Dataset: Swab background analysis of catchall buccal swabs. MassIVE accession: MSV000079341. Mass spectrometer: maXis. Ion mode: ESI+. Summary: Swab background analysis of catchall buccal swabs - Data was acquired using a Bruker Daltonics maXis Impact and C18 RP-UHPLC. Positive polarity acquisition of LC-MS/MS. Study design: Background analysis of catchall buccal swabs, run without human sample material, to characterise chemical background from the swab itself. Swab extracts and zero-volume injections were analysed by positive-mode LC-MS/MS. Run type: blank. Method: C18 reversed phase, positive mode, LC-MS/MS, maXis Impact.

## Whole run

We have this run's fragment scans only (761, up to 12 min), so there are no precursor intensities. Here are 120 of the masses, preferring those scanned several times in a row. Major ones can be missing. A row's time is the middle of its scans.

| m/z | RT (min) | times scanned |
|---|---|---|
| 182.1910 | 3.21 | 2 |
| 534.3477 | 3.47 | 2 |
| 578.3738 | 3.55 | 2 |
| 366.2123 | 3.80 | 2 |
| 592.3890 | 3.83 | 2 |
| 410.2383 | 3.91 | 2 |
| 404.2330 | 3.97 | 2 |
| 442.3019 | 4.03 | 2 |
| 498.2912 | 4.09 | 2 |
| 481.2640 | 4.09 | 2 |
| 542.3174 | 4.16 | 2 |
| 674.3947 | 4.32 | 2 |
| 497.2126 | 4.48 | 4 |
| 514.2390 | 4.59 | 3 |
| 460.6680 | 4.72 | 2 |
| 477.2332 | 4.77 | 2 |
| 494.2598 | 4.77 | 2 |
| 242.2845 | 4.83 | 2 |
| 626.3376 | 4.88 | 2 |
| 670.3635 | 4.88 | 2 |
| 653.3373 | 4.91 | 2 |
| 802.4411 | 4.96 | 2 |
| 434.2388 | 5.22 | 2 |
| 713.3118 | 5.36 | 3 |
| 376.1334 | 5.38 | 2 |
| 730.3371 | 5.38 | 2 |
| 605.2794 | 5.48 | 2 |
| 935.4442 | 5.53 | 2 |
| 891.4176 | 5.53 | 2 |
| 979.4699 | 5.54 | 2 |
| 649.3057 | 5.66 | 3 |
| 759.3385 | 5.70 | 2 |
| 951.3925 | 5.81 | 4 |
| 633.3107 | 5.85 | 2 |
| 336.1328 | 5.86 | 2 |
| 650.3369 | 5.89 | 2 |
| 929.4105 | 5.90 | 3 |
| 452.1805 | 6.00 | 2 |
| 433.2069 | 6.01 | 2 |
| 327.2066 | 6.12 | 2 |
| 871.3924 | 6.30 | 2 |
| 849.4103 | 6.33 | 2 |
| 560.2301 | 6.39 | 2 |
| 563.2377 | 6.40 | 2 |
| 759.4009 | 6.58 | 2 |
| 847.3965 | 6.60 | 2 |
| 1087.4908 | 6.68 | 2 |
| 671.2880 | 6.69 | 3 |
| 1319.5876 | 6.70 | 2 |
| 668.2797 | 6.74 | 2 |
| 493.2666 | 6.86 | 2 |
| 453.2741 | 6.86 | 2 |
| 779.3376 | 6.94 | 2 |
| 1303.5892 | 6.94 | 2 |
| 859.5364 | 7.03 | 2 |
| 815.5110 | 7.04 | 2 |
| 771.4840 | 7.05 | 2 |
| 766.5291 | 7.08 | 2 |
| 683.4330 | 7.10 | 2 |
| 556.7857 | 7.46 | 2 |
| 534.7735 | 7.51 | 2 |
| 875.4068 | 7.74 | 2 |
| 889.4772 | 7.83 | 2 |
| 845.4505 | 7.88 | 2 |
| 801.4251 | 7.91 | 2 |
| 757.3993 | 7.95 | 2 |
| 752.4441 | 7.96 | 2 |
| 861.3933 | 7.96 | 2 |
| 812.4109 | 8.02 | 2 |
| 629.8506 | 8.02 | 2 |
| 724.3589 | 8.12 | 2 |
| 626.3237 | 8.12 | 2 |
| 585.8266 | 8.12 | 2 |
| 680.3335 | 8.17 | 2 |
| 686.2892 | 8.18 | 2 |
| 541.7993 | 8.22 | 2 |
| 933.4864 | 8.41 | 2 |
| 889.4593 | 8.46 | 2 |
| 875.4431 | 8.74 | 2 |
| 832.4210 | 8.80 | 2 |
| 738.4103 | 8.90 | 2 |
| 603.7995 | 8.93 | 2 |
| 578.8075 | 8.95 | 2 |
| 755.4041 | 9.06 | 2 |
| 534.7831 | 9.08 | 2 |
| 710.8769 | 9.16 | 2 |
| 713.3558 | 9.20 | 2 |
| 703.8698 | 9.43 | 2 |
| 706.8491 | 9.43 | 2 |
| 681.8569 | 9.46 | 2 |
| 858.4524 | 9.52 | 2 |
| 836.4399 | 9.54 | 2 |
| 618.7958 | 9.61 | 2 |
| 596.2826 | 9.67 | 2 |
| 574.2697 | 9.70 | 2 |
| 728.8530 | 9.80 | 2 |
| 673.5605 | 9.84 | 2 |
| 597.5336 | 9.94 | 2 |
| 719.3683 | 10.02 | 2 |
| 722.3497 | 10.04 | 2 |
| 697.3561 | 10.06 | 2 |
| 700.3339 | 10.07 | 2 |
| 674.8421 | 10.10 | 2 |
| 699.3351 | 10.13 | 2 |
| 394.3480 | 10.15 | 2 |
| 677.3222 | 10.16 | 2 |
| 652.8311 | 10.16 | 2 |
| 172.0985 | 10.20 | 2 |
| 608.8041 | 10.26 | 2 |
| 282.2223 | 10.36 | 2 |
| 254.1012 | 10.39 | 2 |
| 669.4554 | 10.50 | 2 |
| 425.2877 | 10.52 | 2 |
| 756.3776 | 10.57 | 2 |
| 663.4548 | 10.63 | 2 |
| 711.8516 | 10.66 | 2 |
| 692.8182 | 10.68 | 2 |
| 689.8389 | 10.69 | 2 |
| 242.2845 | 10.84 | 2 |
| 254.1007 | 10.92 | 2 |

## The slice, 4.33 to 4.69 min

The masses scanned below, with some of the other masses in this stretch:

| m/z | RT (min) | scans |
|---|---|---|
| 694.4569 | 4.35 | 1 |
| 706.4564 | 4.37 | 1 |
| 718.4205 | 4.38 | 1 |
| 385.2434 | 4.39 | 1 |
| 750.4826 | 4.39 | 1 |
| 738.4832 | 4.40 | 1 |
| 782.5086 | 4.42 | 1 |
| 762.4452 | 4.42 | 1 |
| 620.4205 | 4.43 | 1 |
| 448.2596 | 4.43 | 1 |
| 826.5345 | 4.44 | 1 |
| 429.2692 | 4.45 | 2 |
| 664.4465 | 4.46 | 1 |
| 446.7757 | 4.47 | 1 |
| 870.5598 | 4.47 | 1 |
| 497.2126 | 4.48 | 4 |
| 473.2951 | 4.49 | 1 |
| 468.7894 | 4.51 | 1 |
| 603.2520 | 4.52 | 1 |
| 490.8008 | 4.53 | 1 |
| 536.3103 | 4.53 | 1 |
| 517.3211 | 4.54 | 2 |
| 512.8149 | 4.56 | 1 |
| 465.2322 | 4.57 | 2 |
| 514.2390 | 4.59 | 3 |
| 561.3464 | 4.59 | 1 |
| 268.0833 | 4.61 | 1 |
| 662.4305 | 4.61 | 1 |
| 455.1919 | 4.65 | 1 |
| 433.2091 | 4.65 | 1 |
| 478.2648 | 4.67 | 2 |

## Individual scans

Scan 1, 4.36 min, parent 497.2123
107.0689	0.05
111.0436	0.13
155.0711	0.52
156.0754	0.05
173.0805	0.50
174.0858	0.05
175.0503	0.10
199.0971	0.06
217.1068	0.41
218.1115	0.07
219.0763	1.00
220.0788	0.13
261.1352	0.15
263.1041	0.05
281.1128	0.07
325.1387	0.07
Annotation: Reads as magnesium adduct ion (MgC17H37N4O9S+).

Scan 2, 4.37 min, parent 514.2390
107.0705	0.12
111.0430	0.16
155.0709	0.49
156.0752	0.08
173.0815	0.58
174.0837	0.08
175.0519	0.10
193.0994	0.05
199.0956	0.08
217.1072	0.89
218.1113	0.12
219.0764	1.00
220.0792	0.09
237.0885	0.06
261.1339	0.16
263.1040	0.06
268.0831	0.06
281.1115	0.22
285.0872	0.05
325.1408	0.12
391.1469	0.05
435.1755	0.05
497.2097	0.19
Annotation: Mass differences fit NH3 to 497.2097. Tentative composition C23H36N3O10+.

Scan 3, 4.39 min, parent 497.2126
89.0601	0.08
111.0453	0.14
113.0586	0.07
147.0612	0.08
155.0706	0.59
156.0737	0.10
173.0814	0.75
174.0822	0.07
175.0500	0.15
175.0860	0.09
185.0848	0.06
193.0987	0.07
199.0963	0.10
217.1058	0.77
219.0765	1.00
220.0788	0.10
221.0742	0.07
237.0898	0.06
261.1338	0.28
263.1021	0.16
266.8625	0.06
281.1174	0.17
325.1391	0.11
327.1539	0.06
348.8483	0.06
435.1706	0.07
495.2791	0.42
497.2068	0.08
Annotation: Reads as magnesium adduct ion (MgC17H37N4O9S+).

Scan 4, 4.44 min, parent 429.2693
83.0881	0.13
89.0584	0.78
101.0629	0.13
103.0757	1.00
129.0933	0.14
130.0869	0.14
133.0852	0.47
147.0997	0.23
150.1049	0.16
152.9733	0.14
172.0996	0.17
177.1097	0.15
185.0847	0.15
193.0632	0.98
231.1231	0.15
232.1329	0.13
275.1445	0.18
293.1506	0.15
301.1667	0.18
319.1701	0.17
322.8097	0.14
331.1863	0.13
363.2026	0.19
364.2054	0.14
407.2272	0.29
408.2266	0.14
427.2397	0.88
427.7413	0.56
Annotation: Tentative composition C19H41O10+. Some main peaks are unassigned, so the spectrum may be mixed.

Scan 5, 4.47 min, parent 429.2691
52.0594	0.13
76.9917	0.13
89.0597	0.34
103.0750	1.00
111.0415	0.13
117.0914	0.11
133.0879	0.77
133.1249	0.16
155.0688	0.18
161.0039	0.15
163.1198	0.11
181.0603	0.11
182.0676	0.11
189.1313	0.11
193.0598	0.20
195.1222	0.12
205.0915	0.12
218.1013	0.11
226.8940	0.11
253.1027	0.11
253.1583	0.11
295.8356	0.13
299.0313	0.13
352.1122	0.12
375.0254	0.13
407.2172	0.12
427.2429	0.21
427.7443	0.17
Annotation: Tentative composition C19H41O10+. This scan alone may not settle the call. Some main peaks are unassigned, so the spectrum may be mixed.

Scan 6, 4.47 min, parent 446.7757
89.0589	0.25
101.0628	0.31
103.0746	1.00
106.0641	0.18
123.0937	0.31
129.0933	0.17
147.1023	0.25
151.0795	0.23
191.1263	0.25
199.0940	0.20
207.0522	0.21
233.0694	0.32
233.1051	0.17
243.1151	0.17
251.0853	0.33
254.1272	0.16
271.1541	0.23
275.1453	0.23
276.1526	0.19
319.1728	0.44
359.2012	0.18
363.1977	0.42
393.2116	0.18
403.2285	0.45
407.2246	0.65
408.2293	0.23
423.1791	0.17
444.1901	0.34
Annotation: Low-mass fragments fit 123.0937 C7H11N2+, 89.0589 C4H9O2+. Commonly read as 89.0589 (polyethylene glycol unit), though other structures fit. No formula scored well. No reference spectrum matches.

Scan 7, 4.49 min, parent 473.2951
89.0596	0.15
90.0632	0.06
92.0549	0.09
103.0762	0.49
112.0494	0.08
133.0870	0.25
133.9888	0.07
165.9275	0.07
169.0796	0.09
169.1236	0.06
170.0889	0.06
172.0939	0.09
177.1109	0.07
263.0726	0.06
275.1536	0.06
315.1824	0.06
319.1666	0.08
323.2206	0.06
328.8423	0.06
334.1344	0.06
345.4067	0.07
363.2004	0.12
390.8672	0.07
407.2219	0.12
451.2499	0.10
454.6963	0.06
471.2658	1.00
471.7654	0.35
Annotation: Tentative composition C21H45O11+. Some main peaks are unassigned, so the spectrum may be mixed.

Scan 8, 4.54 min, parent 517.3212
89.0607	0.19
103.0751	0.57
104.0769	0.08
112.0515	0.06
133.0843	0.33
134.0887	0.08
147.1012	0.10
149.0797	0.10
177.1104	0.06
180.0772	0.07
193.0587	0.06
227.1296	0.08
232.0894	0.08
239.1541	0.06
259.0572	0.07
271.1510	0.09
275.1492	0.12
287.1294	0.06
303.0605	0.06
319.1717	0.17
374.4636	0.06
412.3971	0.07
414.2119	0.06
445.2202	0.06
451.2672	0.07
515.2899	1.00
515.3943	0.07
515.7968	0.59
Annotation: Assigned ions: 133.0843 C6H13O3+, 103.0751 C5H11O2+, 89.0607 C4H9O2+. Tentative composition C23H49O12+.

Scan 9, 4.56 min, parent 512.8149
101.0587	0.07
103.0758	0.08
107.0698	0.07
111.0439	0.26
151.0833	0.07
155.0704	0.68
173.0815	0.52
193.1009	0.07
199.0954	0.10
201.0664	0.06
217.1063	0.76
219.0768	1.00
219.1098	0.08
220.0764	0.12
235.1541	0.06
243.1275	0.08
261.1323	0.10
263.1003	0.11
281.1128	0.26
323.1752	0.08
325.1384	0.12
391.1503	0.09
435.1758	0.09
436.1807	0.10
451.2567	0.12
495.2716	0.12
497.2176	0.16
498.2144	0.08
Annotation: Low-mass fragments fit 107.0698 C4H11O3+. No formula scored well. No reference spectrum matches.

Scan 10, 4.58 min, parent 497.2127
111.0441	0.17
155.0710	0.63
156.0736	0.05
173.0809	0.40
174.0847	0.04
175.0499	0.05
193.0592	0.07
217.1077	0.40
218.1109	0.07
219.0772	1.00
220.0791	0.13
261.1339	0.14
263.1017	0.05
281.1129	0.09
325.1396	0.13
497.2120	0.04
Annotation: Reads as magnesium adduct ion (MgC17H37N4O9S+).

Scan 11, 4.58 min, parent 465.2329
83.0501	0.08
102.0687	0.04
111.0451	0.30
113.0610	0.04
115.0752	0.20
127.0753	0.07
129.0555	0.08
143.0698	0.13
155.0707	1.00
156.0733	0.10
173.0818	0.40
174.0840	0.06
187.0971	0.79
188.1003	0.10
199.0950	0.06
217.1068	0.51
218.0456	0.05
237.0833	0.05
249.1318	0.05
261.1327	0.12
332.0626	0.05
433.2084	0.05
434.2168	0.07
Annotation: C21H37O11+; most likely C21H36O11 as [M+H]+. No structure assigned.

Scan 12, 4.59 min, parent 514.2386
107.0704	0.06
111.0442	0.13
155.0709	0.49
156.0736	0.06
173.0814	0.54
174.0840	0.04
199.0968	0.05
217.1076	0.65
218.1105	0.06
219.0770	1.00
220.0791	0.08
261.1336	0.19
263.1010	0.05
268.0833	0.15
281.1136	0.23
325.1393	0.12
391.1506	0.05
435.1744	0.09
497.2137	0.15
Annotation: Mass differences fit NH3 to 497.2137. Fragment formulas: 219.0770 C11H11N2O3+, 217.1076 C10H17O5+, 173.0814 C8H13O4+. Tentative composition C23H36N3O10+.

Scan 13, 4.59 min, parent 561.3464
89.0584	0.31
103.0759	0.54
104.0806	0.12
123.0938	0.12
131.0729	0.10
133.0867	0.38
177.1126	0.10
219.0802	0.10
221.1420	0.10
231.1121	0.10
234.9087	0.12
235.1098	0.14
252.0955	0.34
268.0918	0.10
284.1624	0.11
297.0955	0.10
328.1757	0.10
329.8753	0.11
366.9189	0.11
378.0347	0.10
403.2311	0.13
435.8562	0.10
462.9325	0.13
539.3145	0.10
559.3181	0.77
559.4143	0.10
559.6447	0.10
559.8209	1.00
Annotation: Tentative composition C25H53O13+. Some main peaks are unassigned, so the spectrum may be mixed.

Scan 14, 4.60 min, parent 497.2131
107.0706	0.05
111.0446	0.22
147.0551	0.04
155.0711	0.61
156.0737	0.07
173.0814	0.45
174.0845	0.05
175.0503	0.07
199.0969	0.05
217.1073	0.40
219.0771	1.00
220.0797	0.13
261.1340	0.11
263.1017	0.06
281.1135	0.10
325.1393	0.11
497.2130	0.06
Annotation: Reads as magnesium adduct ion (MgC17H37N4O9S+).

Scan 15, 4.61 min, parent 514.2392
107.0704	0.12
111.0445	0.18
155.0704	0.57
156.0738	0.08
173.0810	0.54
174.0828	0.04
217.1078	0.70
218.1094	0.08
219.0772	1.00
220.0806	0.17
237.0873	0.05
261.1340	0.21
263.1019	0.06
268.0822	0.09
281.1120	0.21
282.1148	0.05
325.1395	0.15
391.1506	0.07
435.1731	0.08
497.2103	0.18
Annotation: Mass differences fit NH3 to 497.2103. Tentative composition C23H36N3O10+.

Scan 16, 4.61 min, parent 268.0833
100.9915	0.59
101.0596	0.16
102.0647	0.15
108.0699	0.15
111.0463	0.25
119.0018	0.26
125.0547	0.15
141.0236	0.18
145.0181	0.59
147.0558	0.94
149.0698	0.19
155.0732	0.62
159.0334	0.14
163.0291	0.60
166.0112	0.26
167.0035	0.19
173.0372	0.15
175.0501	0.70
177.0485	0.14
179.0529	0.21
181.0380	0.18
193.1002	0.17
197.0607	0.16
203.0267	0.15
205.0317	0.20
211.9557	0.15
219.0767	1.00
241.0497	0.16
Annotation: Reads as calcium adduct ion (CaC11H18NO4+).

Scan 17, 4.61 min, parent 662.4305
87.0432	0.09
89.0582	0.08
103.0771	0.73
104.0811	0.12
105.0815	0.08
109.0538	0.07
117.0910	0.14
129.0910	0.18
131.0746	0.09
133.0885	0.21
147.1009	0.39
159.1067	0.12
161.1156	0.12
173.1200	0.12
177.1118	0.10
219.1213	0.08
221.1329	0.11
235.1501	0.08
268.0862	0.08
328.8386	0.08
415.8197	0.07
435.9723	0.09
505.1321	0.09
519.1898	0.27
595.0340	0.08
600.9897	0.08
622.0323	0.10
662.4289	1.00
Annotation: Low-mass fragments fit 103.0771 C5H11O2+, 89.0582 C4H9O2+, 87.0432 C4H7O2+. No formula scored well. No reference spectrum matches.

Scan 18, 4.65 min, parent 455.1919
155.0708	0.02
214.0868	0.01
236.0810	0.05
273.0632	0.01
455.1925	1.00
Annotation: [M+Na]+ of C20H32O10; best candidate, uncertain: 1,4,7,14,17,20-hexaoxacyclohexacosane-8,13,21,26-tetrone, O=C1CCCCC(=O)OCCOCCOC(=O)CCCCC(=O)OCCOCCO1. Class: Carboxylic acids and derivatives. Another ion of the same compound would help confirm this.

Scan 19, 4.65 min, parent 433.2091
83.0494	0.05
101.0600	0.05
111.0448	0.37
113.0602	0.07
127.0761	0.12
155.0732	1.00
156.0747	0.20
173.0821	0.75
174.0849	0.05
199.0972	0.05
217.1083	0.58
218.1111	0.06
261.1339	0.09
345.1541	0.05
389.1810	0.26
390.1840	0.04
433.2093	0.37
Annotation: Assigned ions: 217.1083 C10H17O5+, 173.0821 C8H13O4+, 111.0448 C6H7O2+. Ion formula C20H33O10+; adduct and structure open.

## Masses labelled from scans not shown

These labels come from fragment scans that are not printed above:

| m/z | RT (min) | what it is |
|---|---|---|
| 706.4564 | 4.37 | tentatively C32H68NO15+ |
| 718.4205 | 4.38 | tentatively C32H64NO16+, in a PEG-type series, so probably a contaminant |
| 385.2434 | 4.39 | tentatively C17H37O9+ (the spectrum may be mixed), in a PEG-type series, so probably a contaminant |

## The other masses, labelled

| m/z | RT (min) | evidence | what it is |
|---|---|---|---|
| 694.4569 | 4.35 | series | likely a PEG-type polymer or detergent, in a series 44.026 Da apart in neutral mass |
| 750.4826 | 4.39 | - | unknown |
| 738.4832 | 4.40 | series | likely a PEG-type polymer or detergent, in a series 44.026 Da apart in neutral mass |
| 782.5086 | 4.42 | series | likely a PEG-type polymer or detergent, in a series 44.026 Da apart in neutral mass |
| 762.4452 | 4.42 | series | likely a PEG-type polymer or detergent, in a series 44.026 Da apart in neutral mass |
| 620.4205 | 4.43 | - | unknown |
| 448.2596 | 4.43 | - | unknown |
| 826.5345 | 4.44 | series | likely a PEG-type polymer or detergent, in a series 44.026 Da apart in neutral mass |
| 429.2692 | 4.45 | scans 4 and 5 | tentatively C19H41O10+ (the spectrum may be mixed), in a PEG-type series, so probably a contaminant |
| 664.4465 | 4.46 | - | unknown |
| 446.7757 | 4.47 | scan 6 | unknown |
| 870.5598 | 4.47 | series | likely a PEG-type polymer or detergent, in a series 44.026 Da apart in neutral mass |
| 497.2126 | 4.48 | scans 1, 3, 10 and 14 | probably a magnesium adduct ion |
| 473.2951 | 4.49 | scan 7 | tentatively C21H45O11+ (the spectrum may be mixed), in a PEG-type series, so probably a contaminant |
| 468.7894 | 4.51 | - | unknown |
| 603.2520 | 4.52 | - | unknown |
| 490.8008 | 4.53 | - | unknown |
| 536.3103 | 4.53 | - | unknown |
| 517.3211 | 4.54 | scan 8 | tentatively C23H49O12+, in a PEG-type series, so probably a contaminant |
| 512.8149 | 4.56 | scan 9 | unknown |
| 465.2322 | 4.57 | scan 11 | probably C21H36O11 [M+H]+ |
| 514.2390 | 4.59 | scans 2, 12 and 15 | tentatively C23H36N3O10+ |
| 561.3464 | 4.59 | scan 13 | tentatively C25H53O13+ (the spectrum may be mixed), in a PEG-type series, so probably a contaminant |
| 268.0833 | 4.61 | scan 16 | probably a calcium adduct ion |
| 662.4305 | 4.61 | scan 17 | unknown |
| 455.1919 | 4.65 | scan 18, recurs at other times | tentatively 1,4,7,14,17,20-hexaoxacyclohexacosane-8,13,21,26-tetrone, C20H32O10 [M+Na]+, usually a lab contaminant (perhaps background, or a peak's tail) |
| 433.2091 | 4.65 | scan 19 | C20H33O10+ |
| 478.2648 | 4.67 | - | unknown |